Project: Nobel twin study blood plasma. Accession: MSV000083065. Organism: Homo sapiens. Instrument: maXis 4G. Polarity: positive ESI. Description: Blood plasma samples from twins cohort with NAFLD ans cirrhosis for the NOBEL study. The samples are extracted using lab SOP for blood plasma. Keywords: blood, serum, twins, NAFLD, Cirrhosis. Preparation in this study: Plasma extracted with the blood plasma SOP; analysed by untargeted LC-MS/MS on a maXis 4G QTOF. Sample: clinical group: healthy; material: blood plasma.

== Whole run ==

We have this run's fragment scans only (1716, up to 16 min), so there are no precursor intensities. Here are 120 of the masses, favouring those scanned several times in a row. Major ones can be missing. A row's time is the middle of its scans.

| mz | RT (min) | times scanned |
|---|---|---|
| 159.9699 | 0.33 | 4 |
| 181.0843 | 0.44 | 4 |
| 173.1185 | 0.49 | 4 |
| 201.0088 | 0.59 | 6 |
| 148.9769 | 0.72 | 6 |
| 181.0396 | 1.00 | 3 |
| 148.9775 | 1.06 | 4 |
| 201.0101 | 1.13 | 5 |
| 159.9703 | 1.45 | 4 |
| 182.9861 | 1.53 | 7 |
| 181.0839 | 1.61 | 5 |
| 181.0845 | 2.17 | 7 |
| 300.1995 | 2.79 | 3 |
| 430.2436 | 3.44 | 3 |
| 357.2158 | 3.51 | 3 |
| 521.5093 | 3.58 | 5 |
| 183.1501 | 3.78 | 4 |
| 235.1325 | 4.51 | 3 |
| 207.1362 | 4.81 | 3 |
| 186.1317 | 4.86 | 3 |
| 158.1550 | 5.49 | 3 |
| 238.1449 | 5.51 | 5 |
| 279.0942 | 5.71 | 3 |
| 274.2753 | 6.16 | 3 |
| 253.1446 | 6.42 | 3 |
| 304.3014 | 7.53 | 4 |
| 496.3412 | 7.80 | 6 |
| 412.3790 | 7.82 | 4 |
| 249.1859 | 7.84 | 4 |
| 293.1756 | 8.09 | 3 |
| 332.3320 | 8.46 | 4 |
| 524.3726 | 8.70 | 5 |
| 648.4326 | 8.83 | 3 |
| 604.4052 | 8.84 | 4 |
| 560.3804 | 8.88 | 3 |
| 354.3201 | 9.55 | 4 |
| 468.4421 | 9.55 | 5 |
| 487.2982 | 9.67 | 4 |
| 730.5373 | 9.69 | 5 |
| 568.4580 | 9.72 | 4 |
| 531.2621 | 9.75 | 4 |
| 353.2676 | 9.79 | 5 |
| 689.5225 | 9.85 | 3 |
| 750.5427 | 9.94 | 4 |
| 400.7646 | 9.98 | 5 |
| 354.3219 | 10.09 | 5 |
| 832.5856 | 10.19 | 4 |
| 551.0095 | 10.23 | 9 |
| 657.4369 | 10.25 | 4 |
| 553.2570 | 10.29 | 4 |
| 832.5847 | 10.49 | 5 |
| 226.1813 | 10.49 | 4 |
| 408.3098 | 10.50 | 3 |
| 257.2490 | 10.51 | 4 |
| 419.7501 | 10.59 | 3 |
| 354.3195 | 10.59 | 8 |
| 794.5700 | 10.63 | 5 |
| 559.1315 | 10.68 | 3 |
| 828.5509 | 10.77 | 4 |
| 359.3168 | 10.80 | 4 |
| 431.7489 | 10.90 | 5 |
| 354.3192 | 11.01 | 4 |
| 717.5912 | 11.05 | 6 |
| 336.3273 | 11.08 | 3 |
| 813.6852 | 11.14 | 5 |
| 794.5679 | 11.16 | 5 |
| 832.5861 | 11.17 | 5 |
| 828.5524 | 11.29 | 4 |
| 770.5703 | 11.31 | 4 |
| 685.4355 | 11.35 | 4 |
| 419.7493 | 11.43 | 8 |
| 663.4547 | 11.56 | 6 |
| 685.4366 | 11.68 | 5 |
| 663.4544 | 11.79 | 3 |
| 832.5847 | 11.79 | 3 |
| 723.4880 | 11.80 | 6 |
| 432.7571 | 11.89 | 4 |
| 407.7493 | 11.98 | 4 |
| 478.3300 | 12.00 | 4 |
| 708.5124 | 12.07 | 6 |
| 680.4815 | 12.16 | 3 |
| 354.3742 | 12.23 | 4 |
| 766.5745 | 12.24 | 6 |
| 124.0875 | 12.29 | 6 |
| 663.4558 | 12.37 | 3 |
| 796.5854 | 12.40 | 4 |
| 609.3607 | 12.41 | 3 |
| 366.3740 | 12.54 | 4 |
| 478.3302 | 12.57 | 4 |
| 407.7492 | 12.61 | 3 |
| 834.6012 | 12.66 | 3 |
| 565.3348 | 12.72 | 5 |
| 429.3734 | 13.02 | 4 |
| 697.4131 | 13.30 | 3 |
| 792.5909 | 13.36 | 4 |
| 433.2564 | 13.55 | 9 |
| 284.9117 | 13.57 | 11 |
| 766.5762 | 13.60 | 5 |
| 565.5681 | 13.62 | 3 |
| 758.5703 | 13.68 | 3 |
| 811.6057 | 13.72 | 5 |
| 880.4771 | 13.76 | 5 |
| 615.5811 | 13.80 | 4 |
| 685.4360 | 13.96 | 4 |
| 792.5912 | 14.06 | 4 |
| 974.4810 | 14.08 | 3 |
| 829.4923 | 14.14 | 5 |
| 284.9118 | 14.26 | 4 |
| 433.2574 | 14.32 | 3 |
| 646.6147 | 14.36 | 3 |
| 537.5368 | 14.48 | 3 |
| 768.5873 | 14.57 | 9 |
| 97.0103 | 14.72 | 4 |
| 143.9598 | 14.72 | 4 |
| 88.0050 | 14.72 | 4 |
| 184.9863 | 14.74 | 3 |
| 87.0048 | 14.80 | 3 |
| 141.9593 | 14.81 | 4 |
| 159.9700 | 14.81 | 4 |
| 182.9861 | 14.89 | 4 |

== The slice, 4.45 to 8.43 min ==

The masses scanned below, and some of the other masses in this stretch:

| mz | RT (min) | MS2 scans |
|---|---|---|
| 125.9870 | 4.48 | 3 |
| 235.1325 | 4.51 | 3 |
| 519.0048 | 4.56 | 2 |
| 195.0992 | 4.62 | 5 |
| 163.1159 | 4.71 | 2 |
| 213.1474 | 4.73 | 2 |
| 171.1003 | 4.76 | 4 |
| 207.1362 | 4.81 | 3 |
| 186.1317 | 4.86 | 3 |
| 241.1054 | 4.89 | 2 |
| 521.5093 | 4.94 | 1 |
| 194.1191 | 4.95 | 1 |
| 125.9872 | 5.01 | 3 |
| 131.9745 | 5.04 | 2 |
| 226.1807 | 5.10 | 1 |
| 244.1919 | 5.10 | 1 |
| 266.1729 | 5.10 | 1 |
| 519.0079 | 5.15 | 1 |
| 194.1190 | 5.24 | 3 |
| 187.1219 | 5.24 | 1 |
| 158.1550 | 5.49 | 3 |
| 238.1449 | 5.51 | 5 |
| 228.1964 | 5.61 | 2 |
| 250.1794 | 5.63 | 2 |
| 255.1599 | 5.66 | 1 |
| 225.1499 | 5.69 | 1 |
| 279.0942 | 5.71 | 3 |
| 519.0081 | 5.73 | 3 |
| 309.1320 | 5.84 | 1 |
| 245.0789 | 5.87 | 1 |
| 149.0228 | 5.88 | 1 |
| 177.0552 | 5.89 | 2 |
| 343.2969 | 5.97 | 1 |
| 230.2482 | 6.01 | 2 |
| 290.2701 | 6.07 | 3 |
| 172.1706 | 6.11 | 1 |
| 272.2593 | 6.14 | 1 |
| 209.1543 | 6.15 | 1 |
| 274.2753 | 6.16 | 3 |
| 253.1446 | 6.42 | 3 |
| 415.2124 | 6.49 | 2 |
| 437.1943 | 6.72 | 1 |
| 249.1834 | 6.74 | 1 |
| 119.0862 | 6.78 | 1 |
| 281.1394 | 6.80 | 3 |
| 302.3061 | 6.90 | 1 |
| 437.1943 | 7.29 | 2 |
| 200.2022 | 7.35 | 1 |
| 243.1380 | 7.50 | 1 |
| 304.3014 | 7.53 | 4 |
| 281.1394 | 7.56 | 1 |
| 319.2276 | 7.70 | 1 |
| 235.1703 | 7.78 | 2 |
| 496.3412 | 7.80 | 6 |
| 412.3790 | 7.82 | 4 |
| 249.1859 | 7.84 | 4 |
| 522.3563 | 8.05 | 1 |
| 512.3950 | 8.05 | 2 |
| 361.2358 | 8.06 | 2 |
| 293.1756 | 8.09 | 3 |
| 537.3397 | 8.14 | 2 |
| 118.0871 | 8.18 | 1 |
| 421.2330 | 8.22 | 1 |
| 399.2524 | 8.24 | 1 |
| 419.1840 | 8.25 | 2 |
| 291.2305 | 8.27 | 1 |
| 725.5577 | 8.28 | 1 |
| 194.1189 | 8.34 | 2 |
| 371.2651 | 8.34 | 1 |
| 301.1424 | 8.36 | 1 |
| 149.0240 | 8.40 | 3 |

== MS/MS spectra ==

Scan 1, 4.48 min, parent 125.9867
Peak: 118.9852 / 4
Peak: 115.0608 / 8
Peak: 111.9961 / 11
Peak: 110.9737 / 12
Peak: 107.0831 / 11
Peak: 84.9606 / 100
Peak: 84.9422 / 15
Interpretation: Likely inorganic or metal-containing ion. Confidence 0.65.

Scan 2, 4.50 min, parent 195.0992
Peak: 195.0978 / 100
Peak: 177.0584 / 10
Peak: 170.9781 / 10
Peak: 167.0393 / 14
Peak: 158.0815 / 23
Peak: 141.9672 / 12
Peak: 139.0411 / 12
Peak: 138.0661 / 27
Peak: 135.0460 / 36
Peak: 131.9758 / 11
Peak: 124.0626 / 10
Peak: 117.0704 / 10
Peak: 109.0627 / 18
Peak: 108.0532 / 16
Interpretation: Formula: undetermined. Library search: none.

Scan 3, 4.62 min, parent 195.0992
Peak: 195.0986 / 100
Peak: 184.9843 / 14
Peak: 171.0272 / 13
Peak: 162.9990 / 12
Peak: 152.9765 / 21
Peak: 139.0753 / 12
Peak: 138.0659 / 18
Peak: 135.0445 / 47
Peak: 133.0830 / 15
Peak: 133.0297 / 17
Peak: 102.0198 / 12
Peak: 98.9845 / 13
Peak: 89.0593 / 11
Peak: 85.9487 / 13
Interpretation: Formula: undetermined. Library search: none.

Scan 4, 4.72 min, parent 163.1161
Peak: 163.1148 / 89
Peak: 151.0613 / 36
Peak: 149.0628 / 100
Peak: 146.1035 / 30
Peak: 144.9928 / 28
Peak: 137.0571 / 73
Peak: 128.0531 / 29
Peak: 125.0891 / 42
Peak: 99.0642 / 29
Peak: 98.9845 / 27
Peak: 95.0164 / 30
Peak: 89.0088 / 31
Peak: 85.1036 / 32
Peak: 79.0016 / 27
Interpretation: Tentative composition C8H19OS+. This scan alone may not settle the call. Some main peaks are unassigned, so the spectrum may be mixed.

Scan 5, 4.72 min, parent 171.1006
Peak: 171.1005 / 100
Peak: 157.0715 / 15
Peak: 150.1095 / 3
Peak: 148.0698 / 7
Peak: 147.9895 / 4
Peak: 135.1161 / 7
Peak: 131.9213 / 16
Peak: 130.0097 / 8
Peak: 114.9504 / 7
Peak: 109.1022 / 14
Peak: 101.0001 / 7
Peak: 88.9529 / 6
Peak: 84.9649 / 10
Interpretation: Tentative composition C9H15O3+. Possibly formed in the source.

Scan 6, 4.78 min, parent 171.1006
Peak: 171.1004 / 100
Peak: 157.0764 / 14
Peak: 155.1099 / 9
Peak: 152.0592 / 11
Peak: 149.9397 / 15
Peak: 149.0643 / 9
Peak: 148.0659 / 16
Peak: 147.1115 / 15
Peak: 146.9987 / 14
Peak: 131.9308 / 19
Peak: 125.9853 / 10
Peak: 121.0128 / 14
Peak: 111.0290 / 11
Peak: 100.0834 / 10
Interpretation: Tentative composition C9H15O3+. Possibly formed in the source. Some main peaks are unassigned, so the spectrum may be mixed.

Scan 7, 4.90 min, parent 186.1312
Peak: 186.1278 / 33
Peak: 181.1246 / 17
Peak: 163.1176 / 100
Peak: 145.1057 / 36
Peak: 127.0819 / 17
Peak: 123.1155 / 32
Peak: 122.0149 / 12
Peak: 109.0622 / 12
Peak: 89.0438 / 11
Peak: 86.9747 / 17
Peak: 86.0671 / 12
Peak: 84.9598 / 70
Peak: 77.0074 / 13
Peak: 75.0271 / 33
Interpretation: Formula: undetermined. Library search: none.

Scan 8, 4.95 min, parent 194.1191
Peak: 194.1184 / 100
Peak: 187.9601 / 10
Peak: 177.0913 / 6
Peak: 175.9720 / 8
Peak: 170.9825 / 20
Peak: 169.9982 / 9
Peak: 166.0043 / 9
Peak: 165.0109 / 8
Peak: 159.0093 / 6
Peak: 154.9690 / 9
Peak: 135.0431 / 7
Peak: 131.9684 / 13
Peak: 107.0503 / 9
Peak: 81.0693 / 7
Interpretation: Likely inorganic or metal-containing ion. This scan alone may not settle the call. Confidence 0.77.

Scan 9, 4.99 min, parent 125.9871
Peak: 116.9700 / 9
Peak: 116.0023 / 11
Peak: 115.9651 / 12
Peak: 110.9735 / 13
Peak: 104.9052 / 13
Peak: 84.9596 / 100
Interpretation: Likely inorganic or metal-containing ion. Confidence 0.80.

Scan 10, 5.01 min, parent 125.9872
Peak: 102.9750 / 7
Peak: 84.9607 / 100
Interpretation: Likely inorganic or metal-containing ion. Confidence 0.80.

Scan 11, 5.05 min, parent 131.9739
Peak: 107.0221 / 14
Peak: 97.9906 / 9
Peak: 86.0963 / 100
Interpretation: Reads as iron adduct ion (FeC2H6NO2+). This scan alone may not settle the call. Confidence 0.93.

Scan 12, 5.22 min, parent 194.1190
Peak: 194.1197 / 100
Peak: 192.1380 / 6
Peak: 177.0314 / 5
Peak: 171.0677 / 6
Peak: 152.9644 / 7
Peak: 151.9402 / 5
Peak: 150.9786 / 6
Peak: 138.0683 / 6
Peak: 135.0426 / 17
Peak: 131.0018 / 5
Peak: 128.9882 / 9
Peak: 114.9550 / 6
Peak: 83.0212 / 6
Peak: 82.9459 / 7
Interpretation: Likely inorganic or metal-containing ion. This scan alone may not settle the call. Confidence 0.78.

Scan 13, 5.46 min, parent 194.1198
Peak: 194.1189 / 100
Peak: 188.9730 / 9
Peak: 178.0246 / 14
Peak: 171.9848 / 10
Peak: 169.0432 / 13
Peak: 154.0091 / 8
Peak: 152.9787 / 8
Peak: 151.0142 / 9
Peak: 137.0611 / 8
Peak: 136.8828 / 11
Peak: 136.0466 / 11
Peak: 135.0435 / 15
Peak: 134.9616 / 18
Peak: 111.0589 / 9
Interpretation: Likely inorganic or metal-containing ion. This scan alone may not settle the call. Confidence 0.63.

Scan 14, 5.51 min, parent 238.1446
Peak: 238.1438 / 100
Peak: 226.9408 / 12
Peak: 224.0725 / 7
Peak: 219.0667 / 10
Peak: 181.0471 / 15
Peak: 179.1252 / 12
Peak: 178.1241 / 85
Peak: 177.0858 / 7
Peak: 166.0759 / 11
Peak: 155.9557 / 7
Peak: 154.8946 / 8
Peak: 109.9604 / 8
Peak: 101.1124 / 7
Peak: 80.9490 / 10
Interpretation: Composition C13H20NO3+; not identified further. This scan alone may not settle the call.

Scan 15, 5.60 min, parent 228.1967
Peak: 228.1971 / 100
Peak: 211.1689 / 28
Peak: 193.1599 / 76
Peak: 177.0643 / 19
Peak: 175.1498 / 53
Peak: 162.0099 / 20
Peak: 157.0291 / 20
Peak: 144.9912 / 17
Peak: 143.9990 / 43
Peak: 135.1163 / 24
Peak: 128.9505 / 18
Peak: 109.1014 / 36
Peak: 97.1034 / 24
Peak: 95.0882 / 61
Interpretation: Tentative composition C13H26NO2+. Some main peaks are unassigned, so the spectrum may be mixed.

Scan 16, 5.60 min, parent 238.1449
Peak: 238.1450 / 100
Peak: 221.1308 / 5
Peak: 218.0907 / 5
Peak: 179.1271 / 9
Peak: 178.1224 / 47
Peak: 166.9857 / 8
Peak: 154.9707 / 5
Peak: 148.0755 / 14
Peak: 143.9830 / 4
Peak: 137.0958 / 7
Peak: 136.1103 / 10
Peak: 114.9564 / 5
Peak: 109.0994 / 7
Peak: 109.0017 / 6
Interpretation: Ion C13H20NO3+, likely [M+H]+ of C13H19NO3; structure open. This scan alone may not settle the call. Confidence 0.82.
Annotated peaks: 238.1450 precursor; 178.1224 C11H16NO+ (loss of C2H4O2); 148.0755 C9H10NO+ (loss of C4H10O2); 137.0958 C9H13O+

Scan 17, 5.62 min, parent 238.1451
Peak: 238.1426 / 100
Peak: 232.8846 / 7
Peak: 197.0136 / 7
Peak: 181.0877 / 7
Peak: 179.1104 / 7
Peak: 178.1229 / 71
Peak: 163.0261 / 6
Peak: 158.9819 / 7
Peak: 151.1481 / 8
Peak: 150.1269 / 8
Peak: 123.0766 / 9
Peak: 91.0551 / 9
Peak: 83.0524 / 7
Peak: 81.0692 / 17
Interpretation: Ion C13H20NO3+, likely [M+H]+ of C13H19NO3; structure open. This scan alone may not settle the call. Confidence 0.75.
Annotated peaks: 238.1426 precursor; 178.1229 C11H16NO+ (loss of C2H4O2); 151.1481 C11H19+ (loss of C2HNO3); 150.1269 C10H16N+ (loss of C3H4O3); 91.0551 C7H7+; 81.0692 C6H9+

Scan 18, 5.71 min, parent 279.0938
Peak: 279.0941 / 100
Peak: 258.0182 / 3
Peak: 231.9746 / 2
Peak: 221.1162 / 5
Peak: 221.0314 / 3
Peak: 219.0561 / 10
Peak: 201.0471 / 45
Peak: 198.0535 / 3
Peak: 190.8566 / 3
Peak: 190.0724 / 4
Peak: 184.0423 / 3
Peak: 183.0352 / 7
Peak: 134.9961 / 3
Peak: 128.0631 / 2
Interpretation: [M+H]+ of C18H15OP; best candidate, uncertain: Triphenylphosphine oxide, O=P(c1ccccc1)(c1ccccc1)c1ccccc1. Confidence 0.61.
Possible structures for C18H15OP [M+H]+ (probability): Triphenylphosphine oxide, O=P(c1ccccc1)(c1ccccc1)c1ccccc1, p=0.61; other, p=0.39
Annotated peaks: 279.0941 precursor; 201.0471 C12H10OP+ (loss of C6H6)

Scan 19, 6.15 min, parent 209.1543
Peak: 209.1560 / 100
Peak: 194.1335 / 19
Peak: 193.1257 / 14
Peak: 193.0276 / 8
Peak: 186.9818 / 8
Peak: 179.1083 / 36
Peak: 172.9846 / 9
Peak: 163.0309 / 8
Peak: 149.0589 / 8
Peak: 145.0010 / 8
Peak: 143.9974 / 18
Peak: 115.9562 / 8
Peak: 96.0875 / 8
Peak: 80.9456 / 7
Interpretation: Formula: undetermined. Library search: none.

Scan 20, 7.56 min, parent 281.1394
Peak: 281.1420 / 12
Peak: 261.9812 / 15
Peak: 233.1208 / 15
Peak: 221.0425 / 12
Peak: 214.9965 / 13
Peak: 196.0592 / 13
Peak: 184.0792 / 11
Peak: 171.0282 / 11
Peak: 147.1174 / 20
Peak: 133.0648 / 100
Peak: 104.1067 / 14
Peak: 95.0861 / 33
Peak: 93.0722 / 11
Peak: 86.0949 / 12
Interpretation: Formula: undetermined. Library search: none.

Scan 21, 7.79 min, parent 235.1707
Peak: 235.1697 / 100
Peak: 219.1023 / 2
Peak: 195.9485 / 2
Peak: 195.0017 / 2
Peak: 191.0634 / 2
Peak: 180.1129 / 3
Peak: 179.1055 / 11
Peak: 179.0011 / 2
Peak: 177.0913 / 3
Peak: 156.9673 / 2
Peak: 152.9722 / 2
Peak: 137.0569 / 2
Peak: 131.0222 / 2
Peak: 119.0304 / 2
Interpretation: Composition C15H23O2+; not identified further. This scan alone may not settle the call.

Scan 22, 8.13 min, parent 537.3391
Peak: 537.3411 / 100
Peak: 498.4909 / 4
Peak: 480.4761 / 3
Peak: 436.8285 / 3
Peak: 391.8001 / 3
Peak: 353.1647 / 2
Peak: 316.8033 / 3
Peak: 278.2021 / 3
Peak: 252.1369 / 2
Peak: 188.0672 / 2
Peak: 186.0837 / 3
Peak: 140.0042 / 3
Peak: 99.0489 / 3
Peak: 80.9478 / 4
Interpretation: Tentative composition C28H50NaO8+. Another ion of the same compound would help confirm this.

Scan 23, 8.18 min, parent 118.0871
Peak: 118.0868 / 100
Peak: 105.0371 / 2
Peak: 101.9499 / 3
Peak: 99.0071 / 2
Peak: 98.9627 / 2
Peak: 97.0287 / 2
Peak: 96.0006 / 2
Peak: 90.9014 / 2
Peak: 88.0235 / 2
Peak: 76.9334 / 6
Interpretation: Formula: undetermined. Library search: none.

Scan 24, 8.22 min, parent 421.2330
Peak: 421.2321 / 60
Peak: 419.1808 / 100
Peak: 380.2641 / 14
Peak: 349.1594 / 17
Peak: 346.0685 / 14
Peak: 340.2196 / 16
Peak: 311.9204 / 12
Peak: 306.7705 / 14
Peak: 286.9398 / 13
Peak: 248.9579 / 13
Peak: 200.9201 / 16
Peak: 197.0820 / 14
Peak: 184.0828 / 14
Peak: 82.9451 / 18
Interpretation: Tentative composition C18H39NaO7P+. This scan alone may not settle the call. Some main peaks are unassigned, so the spectrum may be mixed.

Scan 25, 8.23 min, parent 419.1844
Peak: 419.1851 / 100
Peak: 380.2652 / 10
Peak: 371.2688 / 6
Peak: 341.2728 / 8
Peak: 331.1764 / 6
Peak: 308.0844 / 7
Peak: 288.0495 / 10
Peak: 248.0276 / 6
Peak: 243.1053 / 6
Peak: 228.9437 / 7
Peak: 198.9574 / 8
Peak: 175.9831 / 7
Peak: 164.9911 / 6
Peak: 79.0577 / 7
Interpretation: Tentative composition C24H28NaO5+. Another ion of the same compound would help confirm this.

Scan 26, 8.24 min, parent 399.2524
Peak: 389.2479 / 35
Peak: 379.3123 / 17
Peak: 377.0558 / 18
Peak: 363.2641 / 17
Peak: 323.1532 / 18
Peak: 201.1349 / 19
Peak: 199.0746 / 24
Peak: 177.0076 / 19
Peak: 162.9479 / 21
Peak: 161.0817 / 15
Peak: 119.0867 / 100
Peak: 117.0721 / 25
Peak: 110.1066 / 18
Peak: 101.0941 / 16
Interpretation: Tentative composition C18H40O7P+. This scan alone may not settle the call. Some main peaks are unassigned, so the spectrum may be mixed.

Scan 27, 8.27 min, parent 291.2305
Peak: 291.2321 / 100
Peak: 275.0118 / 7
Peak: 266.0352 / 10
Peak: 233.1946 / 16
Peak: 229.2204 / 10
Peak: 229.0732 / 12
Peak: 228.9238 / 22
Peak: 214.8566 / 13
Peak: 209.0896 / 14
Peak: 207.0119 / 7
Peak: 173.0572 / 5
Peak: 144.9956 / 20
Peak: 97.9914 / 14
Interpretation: Tentative composition C19H31O2+. This scan alone may not settle the call. Some main peaks are unassigned, so the spectrum may be mixed.

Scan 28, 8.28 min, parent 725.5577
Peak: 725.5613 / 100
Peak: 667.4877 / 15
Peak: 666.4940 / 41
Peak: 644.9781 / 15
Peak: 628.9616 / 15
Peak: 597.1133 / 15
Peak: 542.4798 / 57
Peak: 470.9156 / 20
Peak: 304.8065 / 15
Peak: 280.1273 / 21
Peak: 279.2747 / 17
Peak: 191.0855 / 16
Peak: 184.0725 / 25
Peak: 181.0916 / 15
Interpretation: Tentative composition C41H78N2O6P+.

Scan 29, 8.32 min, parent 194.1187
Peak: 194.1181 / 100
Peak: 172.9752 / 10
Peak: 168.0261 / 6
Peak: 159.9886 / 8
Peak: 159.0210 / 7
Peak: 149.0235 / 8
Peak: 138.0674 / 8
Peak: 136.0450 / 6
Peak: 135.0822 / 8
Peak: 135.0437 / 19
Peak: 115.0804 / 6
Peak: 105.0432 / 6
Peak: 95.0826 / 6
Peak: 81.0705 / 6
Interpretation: Tentative composition C11H16NO2+. This scan alone may not settle the call.

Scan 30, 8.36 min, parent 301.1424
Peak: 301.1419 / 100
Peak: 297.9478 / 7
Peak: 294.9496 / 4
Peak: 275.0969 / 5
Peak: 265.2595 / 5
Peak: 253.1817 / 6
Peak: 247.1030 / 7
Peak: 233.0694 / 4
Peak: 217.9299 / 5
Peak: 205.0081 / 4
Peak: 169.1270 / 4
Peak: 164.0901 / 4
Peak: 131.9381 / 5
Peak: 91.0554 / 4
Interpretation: Tentative composition C16H22NaO4+. This scan alone may not settle the call.

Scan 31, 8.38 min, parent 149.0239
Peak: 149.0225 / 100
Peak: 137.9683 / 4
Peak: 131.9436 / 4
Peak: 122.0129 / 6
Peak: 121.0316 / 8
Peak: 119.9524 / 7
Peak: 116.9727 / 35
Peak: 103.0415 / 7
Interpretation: Likely inorganic or metal-containing ion. Confidence 0.65.

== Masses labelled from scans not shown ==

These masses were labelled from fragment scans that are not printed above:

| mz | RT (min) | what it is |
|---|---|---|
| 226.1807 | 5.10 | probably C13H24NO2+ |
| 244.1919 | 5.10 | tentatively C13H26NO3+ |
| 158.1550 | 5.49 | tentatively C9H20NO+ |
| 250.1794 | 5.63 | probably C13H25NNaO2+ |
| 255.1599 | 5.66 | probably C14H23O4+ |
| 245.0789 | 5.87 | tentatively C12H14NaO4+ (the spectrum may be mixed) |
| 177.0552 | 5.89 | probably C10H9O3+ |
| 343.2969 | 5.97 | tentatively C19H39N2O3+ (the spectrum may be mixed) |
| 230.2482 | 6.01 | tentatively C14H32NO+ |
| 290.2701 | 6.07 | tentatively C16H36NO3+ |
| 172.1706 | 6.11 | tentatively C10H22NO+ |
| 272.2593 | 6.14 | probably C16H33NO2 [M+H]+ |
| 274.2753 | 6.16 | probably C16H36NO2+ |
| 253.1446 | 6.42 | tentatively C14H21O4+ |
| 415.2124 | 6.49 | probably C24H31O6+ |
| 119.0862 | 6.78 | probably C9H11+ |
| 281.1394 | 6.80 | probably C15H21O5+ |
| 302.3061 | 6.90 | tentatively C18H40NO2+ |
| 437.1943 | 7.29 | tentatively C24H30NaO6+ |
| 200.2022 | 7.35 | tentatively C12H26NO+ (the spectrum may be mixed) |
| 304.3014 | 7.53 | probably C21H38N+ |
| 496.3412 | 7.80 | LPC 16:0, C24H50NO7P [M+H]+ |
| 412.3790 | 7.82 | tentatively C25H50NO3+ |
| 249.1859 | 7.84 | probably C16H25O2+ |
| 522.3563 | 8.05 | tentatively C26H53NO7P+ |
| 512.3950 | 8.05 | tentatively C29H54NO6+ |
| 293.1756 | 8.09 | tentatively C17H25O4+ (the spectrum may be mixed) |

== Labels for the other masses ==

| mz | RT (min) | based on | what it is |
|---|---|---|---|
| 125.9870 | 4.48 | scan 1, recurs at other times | probably an inorganic or metal-containing ion (perhaps background, or a peak's tail) |
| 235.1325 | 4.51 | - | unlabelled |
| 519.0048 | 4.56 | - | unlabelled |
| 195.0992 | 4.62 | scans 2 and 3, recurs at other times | unlabelled (perhaps background, or a peak's tail) |
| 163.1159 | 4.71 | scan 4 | tentatively C8H19OS+ (the spectrum may be mixed) |
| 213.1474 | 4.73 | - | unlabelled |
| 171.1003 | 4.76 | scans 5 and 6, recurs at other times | tentatively C9H15O3+ (perhaps background, or a peak's tail) |
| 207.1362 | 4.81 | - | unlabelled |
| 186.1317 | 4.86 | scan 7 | unlabelled |
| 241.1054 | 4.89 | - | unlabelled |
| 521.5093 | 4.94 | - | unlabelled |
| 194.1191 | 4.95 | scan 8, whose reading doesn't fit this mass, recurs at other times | unlabelled (perhaps background, or a peak's tail) |
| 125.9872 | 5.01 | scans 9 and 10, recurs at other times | probably an inorganic or metal-containing ion (perhaps background, or a peak's tail) |
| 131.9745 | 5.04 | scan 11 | probably an iron adduct ion |
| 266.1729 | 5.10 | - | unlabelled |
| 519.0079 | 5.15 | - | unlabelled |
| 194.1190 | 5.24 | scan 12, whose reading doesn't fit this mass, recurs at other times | unlabelled (perhaps background, or a peak's tail) |
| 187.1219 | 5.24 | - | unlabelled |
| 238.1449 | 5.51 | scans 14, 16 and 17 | probably C13H19NO3 [M+H]+ |
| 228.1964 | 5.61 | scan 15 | tentatively C13H26NO2+ (the spectrum may be mixed) |
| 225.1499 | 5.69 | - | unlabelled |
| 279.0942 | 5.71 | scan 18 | tentatively Triphenylphosphine oxide, C18H15OP [M+H]+, usually a lab contaminant |
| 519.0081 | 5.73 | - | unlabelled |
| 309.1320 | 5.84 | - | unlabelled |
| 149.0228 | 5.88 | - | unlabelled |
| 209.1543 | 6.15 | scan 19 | unlabelled |
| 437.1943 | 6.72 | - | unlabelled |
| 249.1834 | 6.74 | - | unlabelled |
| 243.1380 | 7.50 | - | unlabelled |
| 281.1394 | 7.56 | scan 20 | unlabelled |
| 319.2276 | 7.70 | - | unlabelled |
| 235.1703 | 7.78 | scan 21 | probably C15H23O2+ |
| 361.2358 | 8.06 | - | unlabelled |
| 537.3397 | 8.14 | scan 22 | tentatively C28H50NaO8+ |
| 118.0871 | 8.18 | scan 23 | unlabelled |
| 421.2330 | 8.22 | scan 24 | tentatively C18H39NaO7P+ (the spectrum may be mixed) |
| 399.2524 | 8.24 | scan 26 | tentatively C18H40O7P+ (the spectrum may be mixed) |
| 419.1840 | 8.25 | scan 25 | tentatively C24H28NaO5+ |
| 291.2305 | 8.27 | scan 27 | tentatively C19H31O2+ (the spectrum may be mixed) |
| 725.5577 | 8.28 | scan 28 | tentatively C41H78N2O6P+ |
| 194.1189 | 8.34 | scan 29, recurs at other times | tentatively C11H16NO2+ (perhaps background, or a peak's tail) |
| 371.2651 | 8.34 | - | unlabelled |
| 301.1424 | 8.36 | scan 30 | tentatively C16H22NaO4+ |
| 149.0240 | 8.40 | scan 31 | probably an inorganic or metal-containing ion |